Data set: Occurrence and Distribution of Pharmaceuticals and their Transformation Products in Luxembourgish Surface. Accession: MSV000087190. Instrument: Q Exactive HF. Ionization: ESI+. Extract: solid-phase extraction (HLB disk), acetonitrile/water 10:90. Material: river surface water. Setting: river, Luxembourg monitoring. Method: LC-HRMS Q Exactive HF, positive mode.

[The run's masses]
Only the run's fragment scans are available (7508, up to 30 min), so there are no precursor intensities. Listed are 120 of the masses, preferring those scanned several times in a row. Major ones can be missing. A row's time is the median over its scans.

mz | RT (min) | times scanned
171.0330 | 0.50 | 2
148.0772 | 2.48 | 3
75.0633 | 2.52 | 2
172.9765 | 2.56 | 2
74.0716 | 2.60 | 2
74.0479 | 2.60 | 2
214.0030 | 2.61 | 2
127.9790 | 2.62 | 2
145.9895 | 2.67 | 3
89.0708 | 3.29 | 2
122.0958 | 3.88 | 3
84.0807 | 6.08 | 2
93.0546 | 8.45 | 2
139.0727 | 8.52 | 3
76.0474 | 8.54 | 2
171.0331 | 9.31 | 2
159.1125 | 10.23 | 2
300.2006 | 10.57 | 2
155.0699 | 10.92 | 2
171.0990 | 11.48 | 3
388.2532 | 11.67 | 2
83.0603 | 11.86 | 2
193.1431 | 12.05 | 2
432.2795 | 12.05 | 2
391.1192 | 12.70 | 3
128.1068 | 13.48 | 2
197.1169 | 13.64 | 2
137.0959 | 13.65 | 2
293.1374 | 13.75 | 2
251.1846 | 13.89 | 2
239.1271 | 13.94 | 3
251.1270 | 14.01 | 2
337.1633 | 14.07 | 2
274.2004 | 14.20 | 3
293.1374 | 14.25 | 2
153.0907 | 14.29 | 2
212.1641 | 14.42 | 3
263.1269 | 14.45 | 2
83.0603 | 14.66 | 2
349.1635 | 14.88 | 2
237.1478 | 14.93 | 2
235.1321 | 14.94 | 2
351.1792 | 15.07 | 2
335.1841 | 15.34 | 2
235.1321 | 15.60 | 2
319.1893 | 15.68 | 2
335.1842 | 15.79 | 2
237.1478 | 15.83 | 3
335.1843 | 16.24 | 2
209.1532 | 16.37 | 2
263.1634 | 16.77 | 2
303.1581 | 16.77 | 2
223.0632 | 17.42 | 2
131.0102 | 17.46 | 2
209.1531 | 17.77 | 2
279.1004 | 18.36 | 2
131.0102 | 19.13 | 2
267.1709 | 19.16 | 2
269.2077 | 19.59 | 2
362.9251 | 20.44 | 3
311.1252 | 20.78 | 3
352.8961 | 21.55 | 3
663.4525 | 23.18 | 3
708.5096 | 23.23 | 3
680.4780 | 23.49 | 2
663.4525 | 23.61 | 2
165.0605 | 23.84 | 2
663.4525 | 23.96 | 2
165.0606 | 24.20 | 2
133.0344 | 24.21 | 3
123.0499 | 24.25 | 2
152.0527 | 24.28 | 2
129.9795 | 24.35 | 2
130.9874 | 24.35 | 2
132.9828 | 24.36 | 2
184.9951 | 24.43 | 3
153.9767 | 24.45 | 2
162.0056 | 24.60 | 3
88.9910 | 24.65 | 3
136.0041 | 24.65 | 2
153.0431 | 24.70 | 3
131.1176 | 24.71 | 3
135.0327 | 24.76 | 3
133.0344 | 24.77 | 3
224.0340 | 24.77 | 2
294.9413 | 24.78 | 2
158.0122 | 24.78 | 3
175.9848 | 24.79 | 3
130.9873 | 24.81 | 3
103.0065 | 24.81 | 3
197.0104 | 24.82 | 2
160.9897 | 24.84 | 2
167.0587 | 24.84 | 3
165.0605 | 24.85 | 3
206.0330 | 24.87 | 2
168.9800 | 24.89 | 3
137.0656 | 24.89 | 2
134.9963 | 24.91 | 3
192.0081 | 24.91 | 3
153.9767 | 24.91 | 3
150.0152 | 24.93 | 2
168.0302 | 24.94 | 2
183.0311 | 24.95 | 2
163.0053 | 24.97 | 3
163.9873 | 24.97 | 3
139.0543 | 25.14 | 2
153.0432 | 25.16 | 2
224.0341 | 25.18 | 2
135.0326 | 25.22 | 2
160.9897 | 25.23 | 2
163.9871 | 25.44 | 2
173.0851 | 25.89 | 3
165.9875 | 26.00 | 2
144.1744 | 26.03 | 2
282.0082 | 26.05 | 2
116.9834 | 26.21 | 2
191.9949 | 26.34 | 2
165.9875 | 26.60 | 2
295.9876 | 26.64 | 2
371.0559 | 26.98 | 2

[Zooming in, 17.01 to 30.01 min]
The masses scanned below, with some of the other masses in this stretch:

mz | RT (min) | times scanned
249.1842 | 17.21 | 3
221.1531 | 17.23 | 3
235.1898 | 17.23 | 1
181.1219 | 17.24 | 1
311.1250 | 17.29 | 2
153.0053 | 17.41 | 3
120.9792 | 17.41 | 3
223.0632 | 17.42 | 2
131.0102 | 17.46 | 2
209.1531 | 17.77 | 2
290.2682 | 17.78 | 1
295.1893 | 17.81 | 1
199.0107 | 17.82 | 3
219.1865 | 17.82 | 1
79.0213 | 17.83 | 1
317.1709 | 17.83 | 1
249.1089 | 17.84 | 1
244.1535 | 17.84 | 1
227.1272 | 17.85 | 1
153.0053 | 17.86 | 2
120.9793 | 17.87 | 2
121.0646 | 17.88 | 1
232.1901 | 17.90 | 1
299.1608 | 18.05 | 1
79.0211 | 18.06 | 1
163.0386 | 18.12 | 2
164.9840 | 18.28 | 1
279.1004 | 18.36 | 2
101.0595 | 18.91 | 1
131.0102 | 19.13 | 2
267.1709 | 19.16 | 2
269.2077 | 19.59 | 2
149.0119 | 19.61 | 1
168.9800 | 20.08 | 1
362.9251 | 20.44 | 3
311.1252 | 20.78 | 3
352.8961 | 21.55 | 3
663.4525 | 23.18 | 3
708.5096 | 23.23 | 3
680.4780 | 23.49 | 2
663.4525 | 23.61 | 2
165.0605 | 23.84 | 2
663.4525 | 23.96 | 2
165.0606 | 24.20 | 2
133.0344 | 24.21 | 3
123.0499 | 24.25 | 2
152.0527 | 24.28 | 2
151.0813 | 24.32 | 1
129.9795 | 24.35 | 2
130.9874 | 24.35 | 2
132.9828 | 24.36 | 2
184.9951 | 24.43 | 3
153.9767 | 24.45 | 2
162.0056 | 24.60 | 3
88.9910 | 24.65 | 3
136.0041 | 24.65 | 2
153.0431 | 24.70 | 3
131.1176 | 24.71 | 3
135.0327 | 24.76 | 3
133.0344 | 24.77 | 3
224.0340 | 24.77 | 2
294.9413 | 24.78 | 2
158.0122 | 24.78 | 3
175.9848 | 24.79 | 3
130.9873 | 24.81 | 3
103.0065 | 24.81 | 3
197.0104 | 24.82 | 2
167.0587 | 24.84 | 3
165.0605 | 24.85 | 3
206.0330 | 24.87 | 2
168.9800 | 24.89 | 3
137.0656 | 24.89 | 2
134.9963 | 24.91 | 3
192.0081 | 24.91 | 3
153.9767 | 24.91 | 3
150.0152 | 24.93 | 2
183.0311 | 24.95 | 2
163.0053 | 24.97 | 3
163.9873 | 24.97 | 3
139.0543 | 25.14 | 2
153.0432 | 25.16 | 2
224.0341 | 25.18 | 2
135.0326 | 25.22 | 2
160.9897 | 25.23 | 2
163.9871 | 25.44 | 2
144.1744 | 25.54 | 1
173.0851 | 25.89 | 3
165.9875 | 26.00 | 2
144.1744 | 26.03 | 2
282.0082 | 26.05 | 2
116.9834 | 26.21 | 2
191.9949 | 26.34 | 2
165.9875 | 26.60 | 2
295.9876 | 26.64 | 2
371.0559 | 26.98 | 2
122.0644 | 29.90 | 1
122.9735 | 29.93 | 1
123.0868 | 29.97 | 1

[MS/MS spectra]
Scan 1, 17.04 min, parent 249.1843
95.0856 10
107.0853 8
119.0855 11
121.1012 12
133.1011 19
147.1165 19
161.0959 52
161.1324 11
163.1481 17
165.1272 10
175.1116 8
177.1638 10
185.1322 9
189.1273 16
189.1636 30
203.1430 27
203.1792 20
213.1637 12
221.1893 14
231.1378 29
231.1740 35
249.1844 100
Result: C16H25O2+; most likely C16H24O2 as [M+H]+. No structure assigned.
Peak formulas, by exact mass:
- 95.0856 C7H11+ (C9H14O2 lost)
- 107.0853 C8H11+ (C8H14O2 lost)
- 119.0855 C9H11+ (C7H14O2 lost)
- 121.1012 C9H13+ (C7H12O2 lost)
- 133.1011 C10H13+ (C6H12O2 lost)
- 147.1165 C11H15+ (C5H10O2 lost)
- 161.0959 C11H13O+ (C5H12O lost)
- 161.1324 C12H17+ (C4H8O2 lost)
- 163.1481 C12H19+ (C4H6O2 lost)
- 165.1272 C11H17O+ (C5H8O lost)
- 175.1116 C12H15O+ (C4H10O lost)
- 177.1638 C13H21+ (C3H4O2 lost)
- 185.1322 C14H17+
- 189.1273 C13H17O+ (C3H8O lost)
- 189.1636 C14H21+ (C2H4O2 lost)
- 203.1430 C14H19O+ (C2H6O lost)
- 203.1792 C15H23+ (CH2O2 lost)
- 213.1637 C16H21+ (2 H2O lost)
- 221.1893 C15H25O+ (CO lost)
- 231.1740 C16H23O+ (H2O lost)
- 249.1844 C16H25O2+ (precursor)

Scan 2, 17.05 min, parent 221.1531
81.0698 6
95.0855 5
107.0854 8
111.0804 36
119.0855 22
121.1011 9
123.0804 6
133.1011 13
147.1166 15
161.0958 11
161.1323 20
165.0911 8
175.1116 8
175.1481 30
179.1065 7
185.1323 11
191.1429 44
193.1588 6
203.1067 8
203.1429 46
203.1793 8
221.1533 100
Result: Ion formula C14H21O2+; adduct and structure open.
Peak formulas, by exact mass:
- 81.0698 C6H9+ (C8H12O2 lost)
- 95.0855 C7H11+ (C7H10O2 lost)
- 107.0854 C8H11+ (C6H10O2 lost)
- 111.0804 C7H11O+ (C7H10O lost)
- 119.0855 C9H11+ (C5H10O2 lost)
- 121.1011 C9H13+ (C5H8O2 lost)
- 123.0804 C8H11O+ (C6H10O lost)
- 133.1011 C10H13+ (C4H8O2 lost)
- 147.1166 C11H15+ (C3H6O2 lost)
- 161.0958 C11H13O+ (C3H8O lost)
- 161.1323 C12H17+ (C2H4O2 lost)
- 165.0911 C10H13O2+ (C4H8 lost)
- 175.1116 C12H15O+ (C2H6O lost)
- 175.1481 C13H19+ (CH2O2 lost)
- 179.1065 C11H15O2+ (C3H6 lost)
- 185.1323 C14H17+ (2 H2O lost)
- 191.1429 C13H19O+ (CH2O lost)
- 193.1588 C13H21O+ (CO lost)
- 203.1429 C14H19O+ (H2O lost)
- 221.1533 C14H21O2+ (precursor)

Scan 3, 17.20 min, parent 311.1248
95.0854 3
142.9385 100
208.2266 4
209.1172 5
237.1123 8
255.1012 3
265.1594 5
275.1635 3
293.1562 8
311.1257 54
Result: Ion formula C17H20NaO4+; adduct and structure open. Another ion of the same compound would help confirm this. Some main peaks are unassigned, so the spectrum may be mixed.

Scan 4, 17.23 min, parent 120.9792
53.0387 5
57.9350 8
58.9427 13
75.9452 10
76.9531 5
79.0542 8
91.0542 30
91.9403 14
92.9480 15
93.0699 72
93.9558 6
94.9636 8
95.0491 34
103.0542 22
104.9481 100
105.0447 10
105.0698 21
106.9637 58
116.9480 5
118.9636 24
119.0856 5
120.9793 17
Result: Probably not a sample metabolite as such: nickel adduct ion, NiC2H7O2+.

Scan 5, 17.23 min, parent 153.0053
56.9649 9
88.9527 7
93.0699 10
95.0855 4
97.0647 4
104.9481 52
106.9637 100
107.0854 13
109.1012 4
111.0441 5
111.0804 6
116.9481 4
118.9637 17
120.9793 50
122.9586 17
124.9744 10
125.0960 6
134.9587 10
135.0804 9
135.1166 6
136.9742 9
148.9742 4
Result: Likely inorganic or metal-containing ion. This scan alone may not settle the call.

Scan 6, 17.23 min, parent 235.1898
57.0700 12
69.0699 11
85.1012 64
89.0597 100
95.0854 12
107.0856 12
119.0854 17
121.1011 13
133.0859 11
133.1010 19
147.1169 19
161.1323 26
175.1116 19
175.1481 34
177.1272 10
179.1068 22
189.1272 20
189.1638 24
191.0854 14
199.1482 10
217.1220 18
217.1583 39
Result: C12H27O4+; most likely C12H26O4 as [M+H]+. No structure assigned. Class: Organooxygen compounds.
Peak formulas, by exact mass:
- 57.0700 C4H9+ (C8H18O4 lost)
- 69.0699 C5H9+
- 85.1012 C6H13+ (C6H14O4 lost)
- 89.0597 C4H9O2+ (C8H18O2 lost)
- 95.0854 C7H11+
- 107.0856 C8H11+
- 119.0854 C9H11+
- 121.1011 C9H13+
- 133.0859 C6H13O3+ (C6H14O lost)
- 133.1010 C10H13+
- 147.1169 C11H15+
Chance of each structure for C12H26O4 [M+H]+:
- 2-[2-(2-hexoxyethoxy)ethoxy]ethanol, CCCCCCOCCOCCOCCO 0.10
- CCC(C)CCOCCOCCOCCO (in silico) 0.05
- not listed 0.85

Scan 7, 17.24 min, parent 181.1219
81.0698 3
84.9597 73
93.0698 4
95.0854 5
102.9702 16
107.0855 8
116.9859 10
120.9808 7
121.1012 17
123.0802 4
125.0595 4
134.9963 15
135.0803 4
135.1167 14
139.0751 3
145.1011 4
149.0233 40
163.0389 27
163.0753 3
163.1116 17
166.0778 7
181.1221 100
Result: C11H17O2+; most likely C11H16O2 as [M+H]+. No structure assigned.

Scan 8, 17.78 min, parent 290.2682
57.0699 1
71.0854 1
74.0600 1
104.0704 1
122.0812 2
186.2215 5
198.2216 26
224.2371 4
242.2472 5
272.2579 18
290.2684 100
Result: [M+H]+ of C16H35NO3; a weak lead is 2-(dodecylamino)-2-(hydroxymethyl)propane-1,3-diol, CCCCCCCCCCCCNC(CO)(CO)CO or something close to it. Class: Organonitrogen compounds.
Peak formulas, by exact mass:
- 57.0699 C4H9+
- 74.0600 C3H8NO+
- 104.0704 C4H10NO2+ (C12H26O lost)
- 122.0812 C4H12NO3+ (C12H24 lost)
- 186.2215 C12H28N+ (C4H8O3 lost)
- 198.2216 C13H28N+ (C3H8O3 lost)
- 224.2371 C15H30N+
- 242.2472 C15H32NO+ (CH4O2 lost)
- 272.2579 C16H34NO2+ (H2O lost)
- 290.2684 C16H36NO3+ (precursor)

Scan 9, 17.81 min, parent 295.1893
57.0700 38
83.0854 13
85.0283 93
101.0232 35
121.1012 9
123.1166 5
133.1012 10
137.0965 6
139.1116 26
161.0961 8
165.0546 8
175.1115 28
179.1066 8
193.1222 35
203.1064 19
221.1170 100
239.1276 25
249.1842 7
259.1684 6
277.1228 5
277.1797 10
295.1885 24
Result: C17H27O4+; most likely C17H26O4 as [M+H]+. No structure assigned.
Peak formulas, by exact mass:
- 57.0700 C4H9+
- 83.0854 C6H11+
- 85.0283 C4H5O2+
- 101.0232 C4H5O3+ (C13H22O lost)
- 121.1012 C9H13+ (C8H14O4 lost)
- 123.1166 C9H15+ (C8H12O4 lost)
- 133.1012 C10H13+ (C7H14O4 lost)
- 137.0965 C9H13O+ (C8H14O3 lost)
- 139.1116 C9H15O+ (C8H12O3 lost)
- 161.0961 C11H13O+ (C6H14O3 lost)
- 165.0546 C9H9O3+ (C8H18O lost)
- 175.1115 C12H15O+ (C5H12O3 lost)
- 179.1066 C11H15O2+ (C6H12O2 lost)
- 193.1222 C12H17O2+ (C5H10O2 lost)
- 221.1170 C13H17O3+ (C4H10O lost)
- 239.1276 C13H19O4+ (C4H8 lost)
- 249.1842 C16H25O2+ (CH2O2 lost)
- 259.1684 C17H23O2+ (2 H2O lost)
- 277.1797 C17H25O3+ (H2O lost)
- 295.1885 C17H27O4+ (precursor)

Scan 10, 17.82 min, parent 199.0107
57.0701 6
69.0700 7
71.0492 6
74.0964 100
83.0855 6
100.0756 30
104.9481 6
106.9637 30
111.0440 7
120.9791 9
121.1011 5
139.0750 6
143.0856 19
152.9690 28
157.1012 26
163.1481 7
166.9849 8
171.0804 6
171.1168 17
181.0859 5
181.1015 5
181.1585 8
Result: Probably not a sample metabolite as such: nickel adduct ion, NiC4H13O5+. This scan alone may not settle the call.

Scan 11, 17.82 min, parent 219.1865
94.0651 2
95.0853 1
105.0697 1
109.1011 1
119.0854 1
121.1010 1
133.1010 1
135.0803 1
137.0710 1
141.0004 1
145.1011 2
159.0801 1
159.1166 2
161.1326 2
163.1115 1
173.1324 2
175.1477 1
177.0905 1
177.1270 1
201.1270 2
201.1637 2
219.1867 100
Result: Fragments with one fitting formula: 173.1324 C13H17+, 161.1326 C12H17+, 159.1166 C12H15+, 145.1011 C11H13+, 133.1010 C10H13+, 121.1010 C9H13+, 119.0854 C9H11+, 109.1011 C8H13+, 105.0697 C8H9+, 95.0853 C7H11+, 94.0651 C6H8N+. No formula scored well. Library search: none.

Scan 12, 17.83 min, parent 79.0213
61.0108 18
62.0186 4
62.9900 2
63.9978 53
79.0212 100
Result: [M+H]+ of C2H6OS: Dimethyl sulfoxide, C[S+](C)[O-].
Peak formulas, by exact mass:
- 61.0108 C2H5S+ (H2O lost)
- 62.9900 CH3OS+ (CH4 lost)
- 79.0212 C2H7OS+ (precursor)
Chance of each structure for C2H6OS [M+H]+:
- Dimethyl sulfoxide, C[S+](C)[O-] 0.90
- not listed 0.10

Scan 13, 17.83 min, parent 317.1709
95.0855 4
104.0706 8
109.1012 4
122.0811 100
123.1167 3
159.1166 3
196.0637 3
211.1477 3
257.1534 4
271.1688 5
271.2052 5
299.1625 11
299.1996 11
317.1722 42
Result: Comes out with scan 9, and the two masses fit one molecule, C17H26O4, as [M+H]+ there and [M+Na]+ here. So this ion is probably C17H26NaO4+.

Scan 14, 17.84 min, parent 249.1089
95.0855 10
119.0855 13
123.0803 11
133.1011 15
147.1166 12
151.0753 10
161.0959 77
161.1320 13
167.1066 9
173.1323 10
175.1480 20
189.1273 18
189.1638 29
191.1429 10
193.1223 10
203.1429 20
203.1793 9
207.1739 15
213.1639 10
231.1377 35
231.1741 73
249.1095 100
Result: Fragments with one fitting formula: 147.1166 C11H15+, 133.1011 C10H13+, 123.0803 C8H11O+, 119.0855 C9H11+, 95.0855 C7H11+. No formula scored well. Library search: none.

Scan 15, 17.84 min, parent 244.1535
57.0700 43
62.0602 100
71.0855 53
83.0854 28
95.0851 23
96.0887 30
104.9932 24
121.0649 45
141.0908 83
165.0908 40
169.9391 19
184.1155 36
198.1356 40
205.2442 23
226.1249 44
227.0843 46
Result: Ion formula C12H22NO4+; adduct and structure open. This scan alone may not settle the call.
Peak formulas, by exact mass:
- 57.0700 C4H9+ (C8H13NO4 lost)
- 71.0855 C5H11+ (C7H11NO4 lost)
- 83.0854 C6H11+ (C6H11NO4 lost)
- 95.0851 C7H11+ (C5H11NO4 lost)
- 121.0649 C8H9O+
- 141.0908 C8H13O2+ (C4H9NO2 lost)
- 165.0908 C10H13O2+

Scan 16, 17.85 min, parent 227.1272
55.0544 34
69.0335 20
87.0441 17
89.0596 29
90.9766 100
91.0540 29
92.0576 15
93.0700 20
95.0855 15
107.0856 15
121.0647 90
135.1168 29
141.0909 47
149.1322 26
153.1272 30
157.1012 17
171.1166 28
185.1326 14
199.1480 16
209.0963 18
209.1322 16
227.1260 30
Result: Ion formula C12H19O4+; adduct and structure open. This scan alone may not settle the call.
Peak formulas, by exact mass:
- 55.0544 C4H7+ (C8H12O4 lost)
- 69.0335 C4H5O+ (C8H14O3 lost)
- 87.0441 C4H7O2+ (C8H12O2 lost)
- 89.0596 C4H9O2+ (C8H10O2 lost)
- 91.0540 C7H7+ (C5H12O4 lost)
- 93.0700 C7H9+ (C5H10O4 lost)
- 95.0855 C7H11+ (C5H8O4 lost)
- 107.0856 C8H11+ (C4H8O4 lost)
- 121.0647 C8H9O+ (C4H10O3 lost)
- 135.1168 C10H15+ (C2H4O4 lost)
- 141.0909 C8H13O2+ (C4H6O2 lost)
- 149.1322 C11H17+ (CH2O4 lost)
- 153.1272 C10H17O+ (C2H2O3 lost)
- 227.1260 C12H19O4+ (precursor)

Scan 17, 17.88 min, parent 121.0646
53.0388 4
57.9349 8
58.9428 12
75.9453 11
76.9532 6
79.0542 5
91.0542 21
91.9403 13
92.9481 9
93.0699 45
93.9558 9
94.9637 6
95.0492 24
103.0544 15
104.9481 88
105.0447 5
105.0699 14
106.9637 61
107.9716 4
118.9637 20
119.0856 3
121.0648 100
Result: Ion formula probably C8H9O+.

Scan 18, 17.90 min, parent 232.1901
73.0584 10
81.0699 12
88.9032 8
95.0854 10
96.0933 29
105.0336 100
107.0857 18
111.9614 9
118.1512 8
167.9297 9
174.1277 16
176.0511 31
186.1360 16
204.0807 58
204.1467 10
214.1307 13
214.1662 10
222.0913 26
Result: No formula scored well. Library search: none.

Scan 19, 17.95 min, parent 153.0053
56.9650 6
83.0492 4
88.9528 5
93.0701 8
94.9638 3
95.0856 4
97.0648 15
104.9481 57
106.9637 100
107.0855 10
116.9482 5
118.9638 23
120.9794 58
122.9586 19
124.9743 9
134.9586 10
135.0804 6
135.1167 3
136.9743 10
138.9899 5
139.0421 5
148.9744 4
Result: Likely inorganic or metal-containing ion. This scan alone may not settle the call.

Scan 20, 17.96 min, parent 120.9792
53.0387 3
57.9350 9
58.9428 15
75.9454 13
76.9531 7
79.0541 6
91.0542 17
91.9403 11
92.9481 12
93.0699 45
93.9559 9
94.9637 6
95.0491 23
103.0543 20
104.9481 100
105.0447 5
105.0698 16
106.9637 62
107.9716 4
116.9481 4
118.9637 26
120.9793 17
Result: Probably not a sample metabolite as such: nickel adduct ion, NiC2H7O2+.

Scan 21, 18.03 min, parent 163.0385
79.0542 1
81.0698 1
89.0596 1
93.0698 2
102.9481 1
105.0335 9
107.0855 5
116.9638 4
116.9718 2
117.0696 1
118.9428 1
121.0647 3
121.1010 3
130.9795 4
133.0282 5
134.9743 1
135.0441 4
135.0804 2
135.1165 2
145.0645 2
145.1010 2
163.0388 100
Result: Ion formula probably C9H7O3+.

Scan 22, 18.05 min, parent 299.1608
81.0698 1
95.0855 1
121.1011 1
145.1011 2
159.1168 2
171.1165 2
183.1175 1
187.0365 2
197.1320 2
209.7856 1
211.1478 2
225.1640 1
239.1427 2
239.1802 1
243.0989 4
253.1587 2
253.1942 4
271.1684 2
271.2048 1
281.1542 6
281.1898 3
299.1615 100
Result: Ion formula probably C17H24NaO3+. Another ion of the same compound would help confirm this.
Peak formulas, by exact mass:
- 81.0698 C6H9+
- 95.0855 C7H11+
- 121.1011 C9H13+ (C8H11NaO3 lost)
- 145.1011 C11H13+ (C6H11NaO3 lost)
- 159.1168 C12H15+ (C5H9NaO3 lost)
- 171.1165 C13H15+ (C4H9NaO3 lost)
- 183.1175 C14H15+
- 187.0365 C9H8NaO3+ (C8H16 lost)
- 197.1320 C15H17+
- 211.1478 C16H19+
- 225.1640 C17H21+
- 239.1427 C17H19O+
- 243.0989 C13H16NaO3+ (C4H8 lost)
- 299.1615 C17H24NaO3+ (precursor)

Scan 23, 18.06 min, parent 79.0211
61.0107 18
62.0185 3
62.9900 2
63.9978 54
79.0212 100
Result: [M+H]+ of C2H6OS: Dimethyl sulfoxide, C[S+](C)[O-].
Peak formulas, by exact mass:
- 61.0107 C2H5S+ (H2O lost)
- 79.0212 C2H7OS+ (precursor)
Chance of each structure for C2H6OS [M+H]+:
- Dimethyl sulfoxide, C[S+](C)[O-] 0.90
- not listed 0.10

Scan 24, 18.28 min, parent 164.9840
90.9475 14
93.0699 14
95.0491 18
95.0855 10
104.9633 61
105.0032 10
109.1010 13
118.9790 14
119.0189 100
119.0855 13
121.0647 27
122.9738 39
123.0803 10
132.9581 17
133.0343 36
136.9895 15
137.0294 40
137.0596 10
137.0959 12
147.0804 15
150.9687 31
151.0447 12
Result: Losses from the precursor: CO to 136.9895, CH4O to 132.9581, C2H2O to 122.9738, C2H4O2 to 104.9633. No formula scored well. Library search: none.

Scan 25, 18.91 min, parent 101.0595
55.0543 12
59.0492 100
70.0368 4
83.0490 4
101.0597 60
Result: Ion formula C5H9O2+; adduct and structure open.
Peak formulas, by exact mass:
- 55.0543 C4H7+ (CH2O2 lost)
- 59.0492 C3H7O+ (C2H2O lost)
- 101.0597 C5H9O2+ (precursor)

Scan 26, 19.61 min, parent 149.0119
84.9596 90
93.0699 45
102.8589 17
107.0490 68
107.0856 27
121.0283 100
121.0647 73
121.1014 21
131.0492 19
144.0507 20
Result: No formula scored well. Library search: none.

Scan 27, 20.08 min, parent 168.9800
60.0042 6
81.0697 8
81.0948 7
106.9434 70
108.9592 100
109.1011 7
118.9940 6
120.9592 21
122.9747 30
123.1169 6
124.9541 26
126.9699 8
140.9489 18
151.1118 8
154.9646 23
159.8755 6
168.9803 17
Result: Likely inorganic or metal-containing ion.

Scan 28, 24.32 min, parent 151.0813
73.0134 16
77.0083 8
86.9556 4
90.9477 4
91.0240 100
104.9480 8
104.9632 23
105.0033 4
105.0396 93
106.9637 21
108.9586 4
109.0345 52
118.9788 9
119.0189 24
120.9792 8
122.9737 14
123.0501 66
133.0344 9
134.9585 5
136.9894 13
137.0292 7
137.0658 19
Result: Losses from the precursor: C2H4 to 123.0501, C3H6 to 109.0345, C2H6O to 105.0396. No formula scored well. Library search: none.

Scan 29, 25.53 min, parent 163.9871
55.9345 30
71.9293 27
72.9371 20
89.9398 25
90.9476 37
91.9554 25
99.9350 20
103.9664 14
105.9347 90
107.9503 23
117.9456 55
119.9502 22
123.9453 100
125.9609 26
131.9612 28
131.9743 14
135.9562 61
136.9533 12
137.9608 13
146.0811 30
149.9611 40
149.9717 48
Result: Likely inorganic or metal-containing ion.

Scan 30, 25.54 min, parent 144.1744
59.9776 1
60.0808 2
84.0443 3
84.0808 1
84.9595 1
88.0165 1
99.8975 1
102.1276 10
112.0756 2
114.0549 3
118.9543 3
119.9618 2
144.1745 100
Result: C9H22N+; most likely C9H21N as [M+H]+. No structure assigned.

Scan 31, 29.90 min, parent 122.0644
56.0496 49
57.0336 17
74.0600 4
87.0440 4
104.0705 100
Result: No formula scored well. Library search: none.

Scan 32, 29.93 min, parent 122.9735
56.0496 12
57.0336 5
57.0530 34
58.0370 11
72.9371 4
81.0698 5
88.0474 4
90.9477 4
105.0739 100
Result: No formula scored well. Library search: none.

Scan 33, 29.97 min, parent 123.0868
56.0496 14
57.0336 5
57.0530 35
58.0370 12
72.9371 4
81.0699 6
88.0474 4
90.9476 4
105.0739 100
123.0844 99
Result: No formula scored well. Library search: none.

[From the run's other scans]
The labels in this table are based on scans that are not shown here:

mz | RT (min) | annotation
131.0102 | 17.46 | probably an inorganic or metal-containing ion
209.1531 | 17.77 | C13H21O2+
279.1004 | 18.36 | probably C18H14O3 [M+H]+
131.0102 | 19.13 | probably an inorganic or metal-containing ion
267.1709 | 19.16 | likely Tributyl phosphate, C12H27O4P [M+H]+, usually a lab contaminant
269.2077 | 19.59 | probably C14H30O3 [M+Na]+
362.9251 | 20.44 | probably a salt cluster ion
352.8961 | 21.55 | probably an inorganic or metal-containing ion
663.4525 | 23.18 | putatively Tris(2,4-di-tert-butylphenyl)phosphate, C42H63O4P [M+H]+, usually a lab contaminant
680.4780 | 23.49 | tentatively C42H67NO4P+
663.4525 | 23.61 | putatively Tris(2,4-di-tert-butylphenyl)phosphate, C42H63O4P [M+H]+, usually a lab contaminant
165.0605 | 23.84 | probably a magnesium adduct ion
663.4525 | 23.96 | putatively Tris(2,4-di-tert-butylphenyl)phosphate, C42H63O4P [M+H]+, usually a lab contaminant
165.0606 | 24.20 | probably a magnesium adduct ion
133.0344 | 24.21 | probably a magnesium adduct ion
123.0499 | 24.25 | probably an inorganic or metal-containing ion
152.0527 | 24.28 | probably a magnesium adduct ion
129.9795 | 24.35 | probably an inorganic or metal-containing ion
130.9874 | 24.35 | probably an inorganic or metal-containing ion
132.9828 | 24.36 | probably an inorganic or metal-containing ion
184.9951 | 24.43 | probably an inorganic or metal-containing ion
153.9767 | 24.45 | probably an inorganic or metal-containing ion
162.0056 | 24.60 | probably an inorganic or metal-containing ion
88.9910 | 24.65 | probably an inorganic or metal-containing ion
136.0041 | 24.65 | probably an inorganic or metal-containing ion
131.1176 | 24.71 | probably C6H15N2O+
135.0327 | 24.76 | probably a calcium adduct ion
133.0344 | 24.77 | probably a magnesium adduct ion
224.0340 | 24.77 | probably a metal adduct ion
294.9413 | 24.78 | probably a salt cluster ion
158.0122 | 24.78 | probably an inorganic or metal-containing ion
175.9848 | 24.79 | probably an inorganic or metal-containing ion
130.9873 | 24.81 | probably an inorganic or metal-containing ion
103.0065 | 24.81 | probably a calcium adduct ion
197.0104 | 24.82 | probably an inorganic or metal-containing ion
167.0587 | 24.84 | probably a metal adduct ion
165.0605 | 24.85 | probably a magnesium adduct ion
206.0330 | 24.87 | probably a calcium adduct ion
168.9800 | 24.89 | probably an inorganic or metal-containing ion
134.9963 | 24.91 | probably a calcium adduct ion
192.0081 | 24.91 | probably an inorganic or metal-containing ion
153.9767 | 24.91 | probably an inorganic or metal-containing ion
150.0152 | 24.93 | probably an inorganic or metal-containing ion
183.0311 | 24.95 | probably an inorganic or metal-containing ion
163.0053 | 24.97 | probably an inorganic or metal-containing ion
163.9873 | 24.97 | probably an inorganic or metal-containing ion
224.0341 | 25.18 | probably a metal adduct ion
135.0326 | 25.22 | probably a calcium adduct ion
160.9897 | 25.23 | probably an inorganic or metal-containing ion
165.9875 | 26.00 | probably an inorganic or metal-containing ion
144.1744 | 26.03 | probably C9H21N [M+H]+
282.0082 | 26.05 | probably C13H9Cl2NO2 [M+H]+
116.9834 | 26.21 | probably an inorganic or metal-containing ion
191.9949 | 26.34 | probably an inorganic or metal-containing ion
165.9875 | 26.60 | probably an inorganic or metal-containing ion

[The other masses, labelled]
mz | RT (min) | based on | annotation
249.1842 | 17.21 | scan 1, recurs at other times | probably C16H24O2 [M+H]+ (perhaps background, or a peak's tail)
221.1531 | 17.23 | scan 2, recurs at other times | C14H21O2+ (perhaps background, or a peak's tail)
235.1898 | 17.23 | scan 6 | probably C12H26O4 [M+H]+
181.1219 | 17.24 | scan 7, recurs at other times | probably C11H16O2 [M+H]+ (perhaps background, or a peak's tail)
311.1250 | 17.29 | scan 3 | probably C17H20NaO4+ (the spectrum may be mixed)
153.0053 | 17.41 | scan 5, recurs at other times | probably an inorganic or metal-containing ion (perhaps background, or a peak's tail)
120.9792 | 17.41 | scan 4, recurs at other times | probably a nickel adduct ion (perhaps background, or a peak's tail)
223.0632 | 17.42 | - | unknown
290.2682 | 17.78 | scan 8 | tentatively 2-(dodecylamino)-2-(hydroxymethyl)propane-1,3-diol or an isomer, C16H35NO3 [M+H]+, usually a lab contaminant
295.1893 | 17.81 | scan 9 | probably C17H26O4 [M+H]+
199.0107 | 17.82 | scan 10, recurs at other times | probably a nickel adduct ion (perhaps background, or a peak's tail)
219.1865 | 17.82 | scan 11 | unknown
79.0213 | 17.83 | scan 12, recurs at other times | Dimethyl sulfoxide, C2H6OS [M+H]+, usually a lab contaminant (perhaps background, or a peak's tail)
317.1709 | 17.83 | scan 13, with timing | probably [M+Na]+ of the molecule that gives 295.1893 (C17H26O4)
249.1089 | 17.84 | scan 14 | unknown
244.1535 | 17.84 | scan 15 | probably C12H22NO4+
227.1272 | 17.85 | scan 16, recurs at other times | probably C12H19O4+ (perhaps background, or a peak's tail)
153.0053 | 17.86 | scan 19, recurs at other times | probably an inorganic or metal-containing ion (perhaps background, or a peak's tail)
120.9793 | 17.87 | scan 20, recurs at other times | probably a nickel adduct ion (perhaps background, or a peak's tail)
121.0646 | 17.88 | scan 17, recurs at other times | tentatively C8H9O+ (perhaps background, or a peak's tail)
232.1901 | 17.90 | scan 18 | unknown
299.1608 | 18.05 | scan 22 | tentatively C17H24NaO3+
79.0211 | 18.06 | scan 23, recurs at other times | Dimethyl sulfoxide, C2H6OS [M+H]+, usually a lab contaminant (perhaps background, or a peak's tail)
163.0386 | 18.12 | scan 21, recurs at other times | tentatively C9H7O3+ (perhaps background, or a peak's tail)
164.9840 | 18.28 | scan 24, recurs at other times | unknown (perhaps background, or a peak's tail)
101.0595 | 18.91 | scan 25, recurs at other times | C5H9O2+ (perhaps background, or a peak's tail)
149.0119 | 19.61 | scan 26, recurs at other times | unknown (perhaps background, or a peak's tail)
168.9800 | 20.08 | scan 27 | probably an inorganic or metal-containing ion
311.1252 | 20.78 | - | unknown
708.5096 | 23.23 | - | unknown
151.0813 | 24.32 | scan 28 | unknown
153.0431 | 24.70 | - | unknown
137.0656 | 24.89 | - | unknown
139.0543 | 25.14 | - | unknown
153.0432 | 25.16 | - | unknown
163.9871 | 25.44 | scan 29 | probably an inorganic or metal-containing ion
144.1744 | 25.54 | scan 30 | probably C9H21N [M+H]+
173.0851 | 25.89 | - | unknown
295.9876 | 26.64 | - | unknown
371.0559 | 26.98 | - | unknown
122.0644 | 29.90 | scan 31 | unknown
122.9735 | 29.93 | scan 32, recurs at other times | unknown (perhaps background, or a peak's tail)
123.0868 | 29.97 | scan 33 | unknown

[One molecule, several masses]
- At 17.81 min, 2 masses probably come from one molecule, C17H26O4: 295.1893 [M+H]+ and 317.1709 [M+Na]+.